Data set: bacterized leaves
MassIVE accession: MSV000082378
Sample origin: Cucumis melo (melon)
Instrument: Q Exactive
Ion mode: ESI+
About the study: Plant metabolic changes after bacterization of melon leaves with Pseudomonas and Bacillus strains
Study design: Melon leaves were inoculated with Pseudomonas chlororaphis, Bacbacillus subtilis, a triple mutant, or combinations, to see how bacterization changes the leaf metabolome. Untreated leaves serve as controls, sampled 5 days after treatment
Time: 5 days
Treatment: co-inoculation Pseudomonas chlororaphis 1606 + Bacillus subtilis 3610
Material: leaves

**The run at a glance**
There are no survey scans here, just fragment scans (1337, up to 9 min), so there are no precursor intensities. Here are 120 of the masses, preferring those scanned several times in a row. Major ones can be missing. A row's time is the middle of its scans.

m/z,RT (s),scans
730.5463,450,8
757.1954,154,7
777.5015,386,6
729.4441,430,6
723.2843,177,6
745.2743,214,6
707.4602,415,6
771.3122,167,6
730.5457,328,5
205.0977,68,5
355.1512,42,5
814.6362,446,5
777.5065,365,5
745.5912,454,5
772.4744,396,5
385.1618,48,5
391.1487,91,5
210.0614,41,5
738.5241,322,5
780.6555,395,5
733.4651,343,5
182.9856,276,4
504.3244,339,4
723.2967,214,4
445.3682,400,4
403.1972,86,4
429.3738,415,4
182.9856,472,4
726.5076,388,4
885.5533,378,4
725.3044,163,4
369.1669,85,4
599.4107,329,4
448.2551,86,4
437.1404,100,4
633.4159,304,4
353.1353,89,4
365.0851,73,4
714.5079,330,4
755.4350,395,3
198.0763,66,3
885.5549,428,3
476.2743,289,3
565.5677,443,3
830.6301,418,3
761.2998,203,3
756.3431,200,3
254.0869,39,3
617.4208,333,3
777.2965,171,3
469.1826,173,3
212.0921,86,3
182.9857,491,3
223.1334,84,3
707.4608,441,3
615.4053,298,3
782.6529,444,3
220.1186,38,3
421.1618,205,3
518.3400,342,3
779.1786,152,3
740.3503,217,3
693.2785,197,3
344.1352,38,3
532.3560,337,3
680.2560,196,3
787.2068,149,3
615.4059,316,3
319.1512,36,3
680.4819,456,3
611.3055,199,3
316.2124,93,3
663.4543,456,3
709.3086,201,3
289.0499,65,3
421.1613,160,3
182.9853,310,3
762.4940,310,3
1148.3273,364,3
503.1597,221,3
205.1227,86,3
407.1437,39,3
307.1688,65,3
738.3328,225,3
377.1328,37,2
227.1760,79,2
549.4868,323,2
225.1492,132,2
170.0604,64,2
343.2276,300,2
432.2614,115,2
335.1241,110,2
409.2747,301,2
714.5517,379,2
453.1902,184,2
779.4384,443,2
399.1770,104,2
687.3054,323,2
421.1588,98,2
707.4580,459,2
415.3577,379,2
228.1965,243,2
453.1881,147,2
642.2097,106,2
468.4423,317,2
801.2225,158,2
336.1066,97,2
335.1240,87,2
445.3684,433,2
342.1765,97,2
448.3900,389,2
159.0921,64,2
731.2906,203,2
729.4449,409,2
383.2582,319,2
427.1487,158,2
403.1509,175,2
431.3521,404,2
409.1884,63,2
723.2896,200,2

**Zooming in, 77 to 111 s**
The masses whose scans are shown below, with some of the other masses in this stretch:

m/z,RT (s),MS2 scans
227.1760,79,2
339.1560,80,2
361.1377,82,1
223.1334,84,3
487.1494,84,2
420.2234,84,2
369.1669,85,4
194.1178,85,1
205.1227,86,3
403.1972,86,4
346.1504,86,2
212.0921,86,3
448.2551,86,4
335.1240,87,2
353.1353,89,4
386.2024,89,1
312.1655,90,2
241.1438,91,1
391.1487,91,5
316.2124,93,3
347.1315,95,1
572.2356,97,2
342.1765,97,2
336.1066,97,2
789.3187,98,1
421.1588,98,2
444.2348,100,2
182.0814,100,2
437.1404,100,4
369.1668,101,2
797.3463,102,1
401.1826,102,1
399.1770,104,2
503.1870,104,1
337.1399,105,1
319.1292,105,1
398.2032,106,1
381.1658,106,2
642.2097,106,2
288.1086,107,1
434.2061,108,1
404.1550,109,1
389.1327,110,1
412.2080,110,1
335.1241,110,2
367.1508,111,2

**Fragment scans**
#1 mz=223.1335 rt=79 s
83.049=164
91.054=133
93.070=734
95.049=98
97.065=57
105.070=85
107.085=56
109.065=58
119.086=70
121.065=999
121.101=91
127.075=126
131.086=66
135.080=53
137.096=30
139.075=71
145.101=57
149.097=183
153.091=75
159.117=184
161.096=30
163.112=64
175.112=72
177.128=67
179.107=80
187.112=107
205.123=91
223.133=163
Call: Level 3: related to the [M+H-H2O]+ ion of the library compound, CC(=O)CCCCC(=O)CCCCC(=O)O, with +C (+12.0000 Da). 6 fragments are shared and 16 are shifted. Ion formula C13H19O3+. The link is tentative.
Peaks:
  83.049 = C5H7O+
  91.054 = C7H7+
  93.070 = C7H9+
  95.049 = C6H7O+
  97.065 = C6H9O+
  105.070 = C8H9+
  107.085 = C8H11+
  109.065 = C7H9O+
  119.086 = C9H11+
  121.065 = C8H9O+
  121.101 = C9H13+
  127.075 = C7H11O2+ loss of C6H8O
  131.086 = C10H11+ loss of C3H8O3
  135.080 = C9H11O+ loss of C4H8O2
  139.075 = C8H11O2+ loss of C5H8O
  145.101 = C11H13+ loss of C2H6O3
  153.091 = C9H13O2+ loss of C4H6O
  159.117 = C12H15+ loss of CH2O2 + H2O
  163.112 = C11H15O+ loss of C2H4O2
  175.112 = C12H15O+ loss of CH4O2
  177.128 = C12H17O+ loss of CH2O2
  187.112 = C13H15O+ loss of 2 H2O
  205.123 = C13H17O2+ loss of H2O
  223.133 = C13H19O3+ precursor

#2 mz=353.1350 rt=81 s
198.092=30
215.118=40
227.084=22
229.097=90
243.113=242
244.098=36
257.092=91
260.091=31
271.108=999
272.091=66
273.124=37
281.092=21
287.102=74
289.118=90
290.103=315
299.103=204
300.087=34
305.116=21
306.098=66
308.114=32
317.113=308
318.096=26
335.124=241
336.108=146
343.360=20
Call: Ion C16H21N2O7+, likely [M+H]+ of C16H20N2O7; structure open. Confidence 0.79.
Peaks:
  229.097 = C13H13N2O2+
  243.113 = C14H15N2O2+
  257.092 = C14H13N2O3+
  271.108 = C15H15N2O3+
  272.091 = C15H14NO4+
  287.102 = C15H15N2O4+
  289.118 = C15H17N2O4+ loss of CH2O2 + H2O
  290.103 = C15H16NO5+ loss of CH5NO2
  299.103 = C16H15N2O4+ loss of 3 H2O
  306.098 = C15H16NO6+ loss of CH5NO
  317.113 = C16H17N2O5+ loss of 2 H2O
  335.124 = C16H19N2O6+ loss of H2O
  336.108 = C16H18NO7+ loss of NH3

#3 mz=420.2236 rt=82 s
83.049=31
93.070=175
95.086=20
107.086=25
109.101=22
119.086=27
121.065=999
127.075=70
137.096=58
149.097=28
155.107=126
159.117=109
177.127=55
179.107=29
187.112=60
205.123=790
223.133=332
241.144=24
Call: Ion C19H34NO9+, likely [M+NH4]+ of C19H30O9; structure open. Confidence 0.97.
Peaks:
  93.070 = C7H9+
  121.065 = C8H9O+
  127.075 = C7H11O2+
  137.096 = C9H13O+
  155.107 = C9H15O2+
  159.117 = C12H15+
  177.127 = C12H17O+
  187.112 = C13H15O+
  205.123 = C13H17O2+
  223.133 = C13H19O3+

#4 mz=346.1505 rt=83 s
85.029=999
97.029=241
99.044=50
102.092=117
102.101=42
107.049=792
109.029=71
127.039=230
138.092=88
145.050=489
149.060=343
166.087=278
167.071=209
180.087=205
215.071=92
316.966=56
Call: The ion is C15H24NO8+. Confidence 1.00.
Peaks:
  85.029 = C4H5O2+
  97.029 = C5H5O2+
  99.044 = C5H7O2+
  107.049 = C7H7O+
  109.029 = C6H5O2+
  127.039 = C6H7O3+
  145.050 = C6H9O4+
  149.060 = C9H9O2+
  166.087 = C9H12NO2+
  167.071 = C9H11O3+
  180.087 = C6H14NO5+
  215.071 = C13H11O3+

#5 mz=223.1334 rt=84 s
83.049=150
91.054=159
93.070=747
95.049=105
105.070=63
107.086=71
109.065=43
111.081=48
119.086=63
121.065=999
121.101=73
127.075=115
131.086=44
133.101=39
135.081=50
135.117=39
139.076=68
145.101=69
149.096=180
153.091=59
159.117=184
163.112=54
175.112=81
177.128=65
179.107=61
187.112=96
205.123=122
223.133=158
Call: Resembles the [M+H-H2O]+ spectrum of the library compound (CC(=O)CCCCC(=O)CCCCC(=O)O, m/z 211.1329); the precursor differs by +C. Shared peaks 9, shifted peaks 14. That gives C13H19O3+. The link is tentative.
Peaks:
  83.049 = C5H7O+
  91.054 = C7H7+
  93.070 = C7H9+
  95.049 = C6H7O+
  105.070 = C8H9+
  107.086 = C8H11+
  109.065 = C7H9O+
  111.081 = C7H11O+
  119.086 = C9H11+
  121.065 = C8H9O+
  121.101 = C9H13+
  127.075 = C7H11O2+ loss of C6H8O
  131.086 = C10H11+ loss of C3H8O3
  133.101 = C10H13+ loss of C3H6O3
  135.081 = C9H11O+ loss of C4H8O2
  139.076 = C8H11O2+ loss of C5H8O
  145.101 = C11H13+ loss of C2H6O3
  153.091 = C9H13O2+ loss of C4H6O
  159.117 = C12H15+ loss of CH2O2 + H2O
  163.112 = C11H15O+ loss of C2H4O2
  175.112 = C12H15O+ loss of CH4O2
  177.128 = C12H17O+ loss of CH2O2
  187.112 = C13H15O+ loss of 2 H2O
  205.123 = C13H17O2+ loss of H2O
  223.133 = C13H19O3+ precursor

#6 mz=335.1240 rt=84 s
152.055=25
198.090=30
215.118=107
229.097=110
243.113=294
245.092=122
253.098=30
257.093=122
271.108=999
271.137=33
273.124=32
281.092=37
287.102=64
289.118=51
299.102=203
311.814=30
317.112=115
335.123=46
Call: Comes out with scan 2, and together they fit one molecule, C16H20N2O7, as [M+H]+ there and [M+H-H2O]+ here. The ion is then C16H19N2O6+.
Peaks:
  215.118 = C13H15N2O+
  229.097 = C13H13N2O2+
  243.113 = C14H15N2O2+ loss of C2H4O4
  245.092 = C13H13N2O3+ loss of C3H6O3
  257.093 = C14H13N2O3+ loss of C2H6O3
  271.108 = C15H15N2O3+ loss of CH2O2 + H2O
  287.102 = C15H15N2O4+ loss of CH4O2
  289.118 = C15H17N2O4+ loss of CH2O2
  335.123 = C16H19N2O6+ precursor

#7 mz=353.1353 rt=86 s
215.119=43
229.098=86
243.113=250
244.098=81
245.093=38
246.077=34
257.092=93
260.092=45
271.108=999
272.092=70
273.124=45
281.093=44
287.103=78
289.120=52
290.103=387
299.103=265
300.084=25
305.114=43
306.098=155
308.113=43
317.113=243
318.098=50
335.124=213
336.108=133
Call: Ion C16H21N2O7+, likely [M+H]+ of C16H20N2O7; structure open. Confidence 0.79.
Peaks:
  215.119 = C13H15N2O+
  229.098 = C13H13N2O2+
  243.113 = C14H15N2O2+
  244.098 = C14H14NO3+
  257.092 = C14H13N2O3+
  260.092 = C14H14NO4+ loss of C2H7NO3
  271.108 = C15H15N2O3+
  272.092 = C15H14NO4+
  273.124 = C15H17N2O3+ loss of CH4O4
  281.093 = C16H13N2O3+
  287.103 = C15H15N2O4+
  289.120 = C15H17N2O4+ loss of CH2O2 + H2O
  290.103 = C15H16NO5+ loss of CH5NO2
  299.103 = C16H15N2O4+ loss of 3 H2O
  305.114 = C15H17N2O5+ loss of CH4O2
  306.098 = C15H16NO6+ loss of CH5NO
  308.113 = C15H18NO6+ loss of CH3NO
  317.113 = C16H17N2O5+ loss of 2 H2O
  318.098 = C16H16NO6+ loss of H2O + NH3
  335.124 = C16H19N2O6+ loss of H2O
  336.108 = C16H18NO7+ loss of NH3

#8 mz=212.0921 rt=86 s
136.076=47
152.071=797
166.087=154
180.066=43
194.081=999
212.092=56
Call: The ion is C10H14NO4+. Confidence 1.00.
Peaks:
  136.076 = C8H10NO+ loss of C2H4O3
  152.071 = C8H10NO2+ loss of C2H4O2
  166.087 = C9H12NO2+ loss of CH2O2
  180.066 = C9H10NO3+ loss of CH4O
  194.081 = C10H12NO3+ loss of H2O
  212.092 = C10H14NO4+ precursor

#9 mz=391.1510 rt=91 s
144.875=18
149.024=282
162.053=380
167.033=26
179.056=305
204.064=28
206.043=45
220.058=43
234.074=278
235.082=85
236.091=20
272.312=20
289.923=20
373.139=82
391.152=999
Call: Formula C19H22N2O7 ([M+H]+), rings plus double bonds: 10. No structure assigned.
Peaks:
  149.024 = C8H5O3+
  167.033 = C8H7O4+
  179.056 = C6H11O6+
  235.082 = C9H15O7+
  373.139 = C19H21N2O6+ loss of H2O
  391.152 = C19H23N2O7+ precursor

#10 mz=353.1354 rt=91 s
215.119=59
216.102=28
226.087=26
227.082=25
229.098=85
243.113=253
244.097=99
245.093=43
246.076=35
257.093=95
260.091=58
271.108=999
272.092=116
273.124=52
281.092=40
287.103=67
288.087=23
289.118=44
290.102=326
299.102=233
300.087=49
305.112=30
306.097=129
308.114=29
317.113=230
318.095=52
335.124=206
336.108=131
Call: Ion C16H21N2O7+, likely [M+H]+ of C16H20N2O7; structure open. Confidence 0.79.
Peaks:
  215.119 = C13H15N2O+
  229.098 = C13H13N2O2+
  243.113 = C14H15N2O2+
  244.097 = C14H14NO3+
  245.093 = C13H13N2O3+
  257.093 = C14H13N2O3+
  260.091 = C14H14NO4+ loss of C2H7NO3
  271.108 = C15H15N2O3+
  272.092 = C15H14NO4+
  273.124 = C15H17N2O3+ loss of CH4O4
  281.092 = C16H13N2O3+
  287.103 = C15H15N2O4+
  289.118 = C15H17N2O4+ loss of CH2O2 + H2O
  290.102 = C15H16NO5+ loss of CH5NO2
  299.102 = C16H15N2O4+ loss of 3 H2O
  300.087 = C16H14NO5+ loss of 2 H2O + NH3
  306.097 = C15H16NO6+ loss of CH5NO
  317.113 = C16H17N2O5+ loss of 2 H2O
  335.124 = C16H19N2O6+ loss of H2O
  336.108 = C16H18NO7+ loss of NH3

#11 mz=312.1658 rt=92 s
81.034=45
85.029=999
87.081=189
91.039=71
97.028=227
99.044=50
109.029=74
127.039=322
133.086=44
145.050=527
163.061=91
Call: Ion C12H26NO8+, likely [M+NH4]+ of C12H22O8; structure open. Confidence 1.00.
Peaks:
  81.034 = C5H5O+
  85.029 = C4H5O2+
  87.081 = C5H11O+
  91.039 = C3H7O3+
  97.028 = C5H5O2+
  99.044 = C5H7O2+
  109.029 = C6H5O2+
  127.039 = C6H7O3+
  133.086 = C6H13O3+
  145.050 = C6H9O4+
  163.061 = C6H11O5+

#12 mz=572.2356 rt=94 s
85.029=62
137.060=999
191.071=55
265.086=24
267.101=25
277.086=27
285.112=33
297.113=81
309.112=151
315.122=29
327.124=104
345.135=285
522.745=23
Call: Ion C26H38NO13+, likely [M+NH4]+ of C26H34O13; structure open. Confidence 1.00.
Possible structures for C26H34O13 [M+NH4]+ (probability):
  COc1cc(C2OCC(O)(Cc3ccc(OC4OC(CO)C(O)C(O)C4O)c(OC)c3)C2(O)CO)ccc1O 0.06
  COc1cc(CC2(O)COC(c3ccc(OC4OC(CO)C(O)C(O)C4O)c(OC)c3)C2(O)CO)ccc1O 0.04
  other 0.90
Peaks:
  85.029 = C4H5O2+
  137.060 = C8H9O2+
  191.071 = C11H11O3+
  297.113 = C18H17O4+
  309.112 = C19H17O4+
  345.135 = C19H21O6+

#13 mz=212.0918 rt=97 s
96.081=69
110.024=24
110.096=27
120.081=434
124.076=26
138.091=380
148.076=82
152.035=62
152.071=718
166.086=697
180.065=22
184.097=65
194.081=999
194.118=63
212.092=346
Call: The ion is C10H14NO4+. Confidence 1.00.
Peaks:
  96.081 = C6H10N+
  120.081 = C8H10N+ loss of C2H4O4
  138.091 = C8H12NO+ loss of C2H2O3
  148.076 = C9H10NO+ loss of CH2O2 + H2O
  152.035 = C7H6NO3+ loss of C3H8O
  152.071 = C8H10NO2+ loss of C2H4O2
  166.086 = C9H12NO2+ loss of CH2O2
  184.097 = C9H14NO3+ loss of CO
  194.081 = C10H12NO3+ loss of H2O
  212.092 = C10H14NO4+ precursor

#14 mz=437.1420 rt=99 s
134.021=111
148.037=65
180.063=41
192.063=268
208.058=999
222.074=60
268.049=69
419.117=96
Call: Unassigned.

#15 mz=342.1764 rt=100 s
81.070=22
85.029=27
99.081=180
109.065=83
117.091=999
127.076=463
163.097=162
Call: Ion C13H28NO9+, likely [M+NH4]+ of C13H24O9; structure open. Confidence 0.99.
Peaks:
  99.081 = C6H11O+
  109.065 = C7H9O+
  117.091 = C6H13O2+
  127.076 = C7H11O2+
  163.097 = C7H15O4+

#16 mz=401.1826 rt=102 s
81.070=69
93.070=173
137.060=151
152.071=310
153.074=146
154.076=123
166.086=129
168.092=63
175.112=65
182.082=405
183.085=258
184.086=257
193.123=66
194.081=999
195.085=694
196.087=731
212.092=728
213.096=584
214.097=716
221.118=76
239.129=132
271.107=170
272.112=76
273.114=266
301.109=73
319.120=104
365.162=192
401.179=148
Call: Ion formula probably C20H25N4O5+. Confidence 0.83.
Peaks:
  81.070 = C6H9+
  93.070 = C7H9+
  137.060 = C8H9O2+
  152.071 = C8H10NO2+
  166.086 = C9H12NO2+
  175.112 = C12H15O+
  182.082 = C9H12NO3+
  193.123 = C12H17O2+
  194.081 = C10H12NO3+
  196.087 = C12H10N3+
  212.092 = C10H14NO4+
  214.097 = C12H12N3O+
  221.118 = C13H17O3+
  271.107 = C15H15N2O3+
  319.120 = C18H15N4O2+
  365.162 = C20H21N4O3+ loss of 2 H2O
  401.179 = C20H25N4O5+ precursor

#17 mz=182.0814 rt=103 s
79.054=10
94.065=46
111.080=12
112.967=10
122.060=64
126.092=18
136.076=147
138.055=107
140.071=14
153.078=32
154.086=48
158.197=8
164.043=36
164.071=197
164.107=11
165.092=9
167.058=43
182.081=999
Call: The ion is C9H12NO3+. Confidence 0.99.
Peaks:
  79.054 = C6H7+
  94.065 = C6H8N+ loss of C3H4O3
  111.080 = C7H11O+ loss of C2HNO2
  122.060 = C7H8NO+ loss of C2H4O2
  126.092 = C7H12NO+ loss of C2O2
  136.076 = C8H10NO+ loss of CH2O2
  138.055 = C7H8NO2+ loss of C2H4O
  140.071 = C7H10NO2+ loss of C2H2O
  153.078 = C8H11NO2+•
  154.086 = C8H12NO2+ loss of CO
  164.071 = C9H10NO2+ loss of H2O
  167.058 = C8H9NO3+•
  182.081 = C9H12NO3+ precursor

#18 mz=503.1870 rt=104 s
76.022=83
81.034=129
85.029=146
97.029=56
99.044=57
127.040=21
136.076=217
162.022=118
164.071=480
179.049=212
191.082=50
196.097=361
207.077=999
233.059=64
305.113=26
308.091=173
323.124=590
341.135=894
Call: Ion C21H31N2O12+, likely [M+H]+ of C21H30N2O12; structure open. A better scan would help confirm this. Confidence 0.83.
Peaks:
  81.034 = C5H5O+
  85.029 = C4H5O2+
  97.029 = C5H5O2+
  99.044 = C5H7O2+
  136.076 = C8H10NO+
  164.071 = C9H10NO2+
  179.049 = C13H7O+
  191.082 = C10H11N2O2+
  196.097 = C10H14NO3+
  207.077 = C10H11N2O3+
  233.059 = C16H9O2+
  308.091 = C18H14NO4+
  323.124 = C15H19N2O6+
  341.135 = C15H21N2O7+

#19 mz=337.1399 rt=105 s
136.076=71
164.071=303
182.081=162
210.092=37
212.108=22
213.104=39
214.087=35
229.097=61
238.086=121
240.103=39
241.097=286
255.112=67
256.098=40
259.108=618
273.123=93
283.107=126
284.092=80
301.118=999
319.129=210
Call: Ion C16H21N2O6+, likely [M+H]+ of C16H20N2O6; structure open. Confidence 0.96.
Peaks:
  136.076 = C8H10NO+
  164.071 = C9H10NO2+
  182.081 = C9H12NO3+
  229.097 = C13H13N2O2+
  238.086 = C15H12NO2+
  241.097 = C14H13N2O2+
  255.112 = C15H15N2O2+
  256.098 = C15H14NO3+
  259.108 = C14H15N2O3+ loss of C2H6O3
  273.123 = C15H17N2O3+ loss of CH2O2 + H2O
  283.107 = C16H15N2O3+ loss of 3 H2O
  284.092 = C16H14NO4+ loss of 2 H2O + NH3
  301.118 = C16H17N2O4+ loss of 2 H2O
  319.129 = C16H19N2O5+ loss of H2O

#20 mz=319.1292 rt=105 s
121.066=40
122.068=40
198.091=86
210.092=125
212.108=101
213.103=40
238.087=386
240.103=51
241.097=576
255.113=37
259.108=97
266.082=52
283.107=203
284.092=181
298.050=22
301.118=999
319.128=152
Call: Comes out with scan 19, and the two masses fit one molecule, C16H20N2O6, as [M+H]+ there and [M+H-H2O]+ here. That would make the ion C16H19N2O5+.
Peaks:
  121.066 = C8H9O+
  198.091 = C13H12NO+
  210.092 = C14H12NO+
  212.108 = C14H14NO+
  213.103 = C13H13N2O+
  238.087 = C15H12NO2+
  240.103 = C15H14NO2+ loss of CH5NO3
  241.097 = C14H13N2O2+ loss of C2H6O3
  259.108 = C14H15N2O3+ loss of C2H4O2
  266.082 = C16H12NO3+ loss of 2 H2O + NH3
  284.092 = C16H14NO4+ loss of H2O + NH3
  301.118 = C16H17N2O4+ loss of H2O
  319.128 = C16H19N2O5+ precursor

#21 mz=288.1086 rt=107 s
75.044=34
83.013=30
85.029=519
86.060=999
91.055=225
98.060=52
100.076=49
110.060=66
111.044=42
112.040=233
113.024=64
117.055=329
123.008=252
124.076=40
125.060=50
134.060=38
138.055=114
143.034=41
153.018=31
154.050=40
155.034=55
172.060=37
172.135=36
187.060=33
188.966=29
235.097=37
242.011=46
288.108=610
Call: The ion is C12H18NO7+. Confidence 0.99.
Peaks:
  85.029 = C4H5O2+
  86.060 = C4H8NO+
  91.055 = C7H7+
  98.060 = C5H8NO+
  100.076 = C5H10NO+
  110.060 = C6H8NO+
  111.044 = C6H7O2+
  112.040 = C5H6NO2+
  113.024 = C5H5O3+
  117.055 = C5H9O3+
  124.076 = C7H10NO+
  125.060 = C7H9O2+
  138.055 = C7H8NO2+
  143.034 = C6H7O4+
  154.050 = C7H8NO3+
  155.034 = C7H7O4+
  288.108 = C12H18NO7+ precursor

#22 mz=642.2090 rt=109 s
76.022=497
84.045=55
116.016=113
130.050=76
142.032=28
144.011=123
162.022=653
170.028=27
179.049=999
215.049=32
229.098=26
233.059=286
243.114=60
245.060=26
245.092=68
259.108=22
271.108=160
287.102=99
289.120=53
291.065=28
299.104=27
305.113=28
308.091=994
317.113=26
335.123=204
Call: Ion formula probably C26H36N5O12S+. Confidence 0.62. Class: Carboxylic acids and derivatives.
Peaks:
  76.022 = C2H6NS+
  84.045 = C4H6NO+
  116.016 = C4H6NOS+
  130.050 = C5H8NO3+
  144.011 = C5H6NO2S+
  162.022 = C5H8NO3S+
  243.114 = C14H15N2O2+
  289.120 = C15H17N2O4+

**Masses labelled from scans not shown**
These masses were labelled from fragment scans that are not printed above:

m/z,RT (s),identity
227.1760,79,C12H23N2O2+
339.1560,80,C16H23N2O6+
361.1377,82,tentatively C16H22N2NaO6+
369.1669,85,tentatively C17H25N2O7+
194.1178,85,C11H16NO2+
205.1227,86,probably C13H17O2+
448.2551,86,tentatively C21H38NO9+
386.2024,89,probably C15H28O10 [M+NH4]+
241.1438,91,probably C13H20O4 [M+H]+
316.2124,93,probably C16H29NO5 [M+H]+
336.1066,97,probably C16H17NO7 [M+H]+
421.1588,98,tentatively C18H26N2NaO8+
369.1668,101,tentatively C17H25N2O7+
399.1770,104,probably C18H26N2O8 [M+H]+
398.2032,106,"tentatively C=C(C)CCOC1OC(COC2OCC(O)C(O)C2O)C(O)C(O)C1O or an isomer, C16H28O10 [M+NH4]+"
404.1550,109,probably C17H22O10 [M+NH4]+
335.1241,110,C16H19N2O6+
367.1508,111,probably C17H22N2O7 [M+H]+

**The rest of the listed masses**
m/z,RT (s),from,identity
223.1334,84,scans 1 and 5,C13H19O3+
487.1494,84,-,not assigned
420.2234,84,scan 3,probably C19H30O9 [M+NH4]+
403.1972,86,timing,probably [M+H]+ of the molecule that gives 420.2234 (C19H30O9)
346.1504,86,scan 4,C15H24NO8+
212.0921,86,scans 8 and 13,C10H14NO4+
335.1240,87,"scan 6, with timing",probably [M+H-H2O]+ of the molecule that gives 353.1353 (C16H20N2O7)
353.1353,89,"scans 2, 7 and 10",probably C16H20N2O7 [M+H]+
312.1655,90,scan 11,probably C12H22O8 [M+NH4]+
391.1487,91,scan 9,probably C19H22N2O7 [M+H]+
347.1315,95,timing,probably [M+Na]+ of the molecule that gives 342.1765 (C13H24O9)
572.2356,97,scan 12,probably C26H34O13 [M+NH4]+
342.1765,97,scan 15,probably C13H24O9 [M+NH4]+
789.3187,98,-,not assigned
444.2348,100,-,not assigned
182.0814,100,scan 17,C9H12NO3+
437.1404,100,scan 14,not assigned
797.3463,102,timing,probably [2M+H]+ of the molecule that gives 399.1770 (C18H26N2O8)
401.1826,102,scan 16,tentatively C20H25N4O5+
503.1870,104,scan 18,probably C21H30N2O12 [M+H]+
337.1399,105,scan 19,probably C16H20N2O6 [M+H]+
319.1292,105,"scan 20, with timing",probably [M+H-H2O]+ of the molecule that gives 337.1399 (C16H20N2O6)
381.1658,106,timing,probably [M+H-H2O]+ of the molecule that gives 399.1770 (C18H26N2O8)
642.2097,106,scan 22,tentatively C26H36N5O12S+
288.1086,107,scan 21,C12H18NO7+
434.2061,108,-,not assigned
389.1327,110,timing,probably [M+Na]+ of the molecule that gives 367.1508 (C17H22N2O7)
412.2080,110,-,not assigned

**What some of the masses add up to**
- At 84 s, 2 masses probably come from one molecule, C19H30O9: 420.2234 [M+NH4]+ and 403.1972 [M+H]+.
- At 89 s, 2 masses probably come from one molecule, C16H20N2O7: 353.1353 [M+H]+ and 335.1240 [M+H-H2O]+.
- At 97 s, 2 masses probably come from one molecule, C13H24O9: 342.1765 [M+NH4]+ and 347.1315 [M+Na]+.
- At 104 s, 3 masses probably come from one molecule, C18H26N2O8: 399.1770 [M+H]+, 381.1658 [M+H-H2O]+ and 797.3463 [2M+H]+.
- At 105 s, 2 masses probably come from one molecule, C16H20N2O6: 337.1399 [M+H]+ and 319.1292 [M+H-H2O]+.
- At 111 s, 2 masses probably come from one molecule, C17H22N2O7: 367.1508 [M+H]+ and 389.1327 [M+Na]+.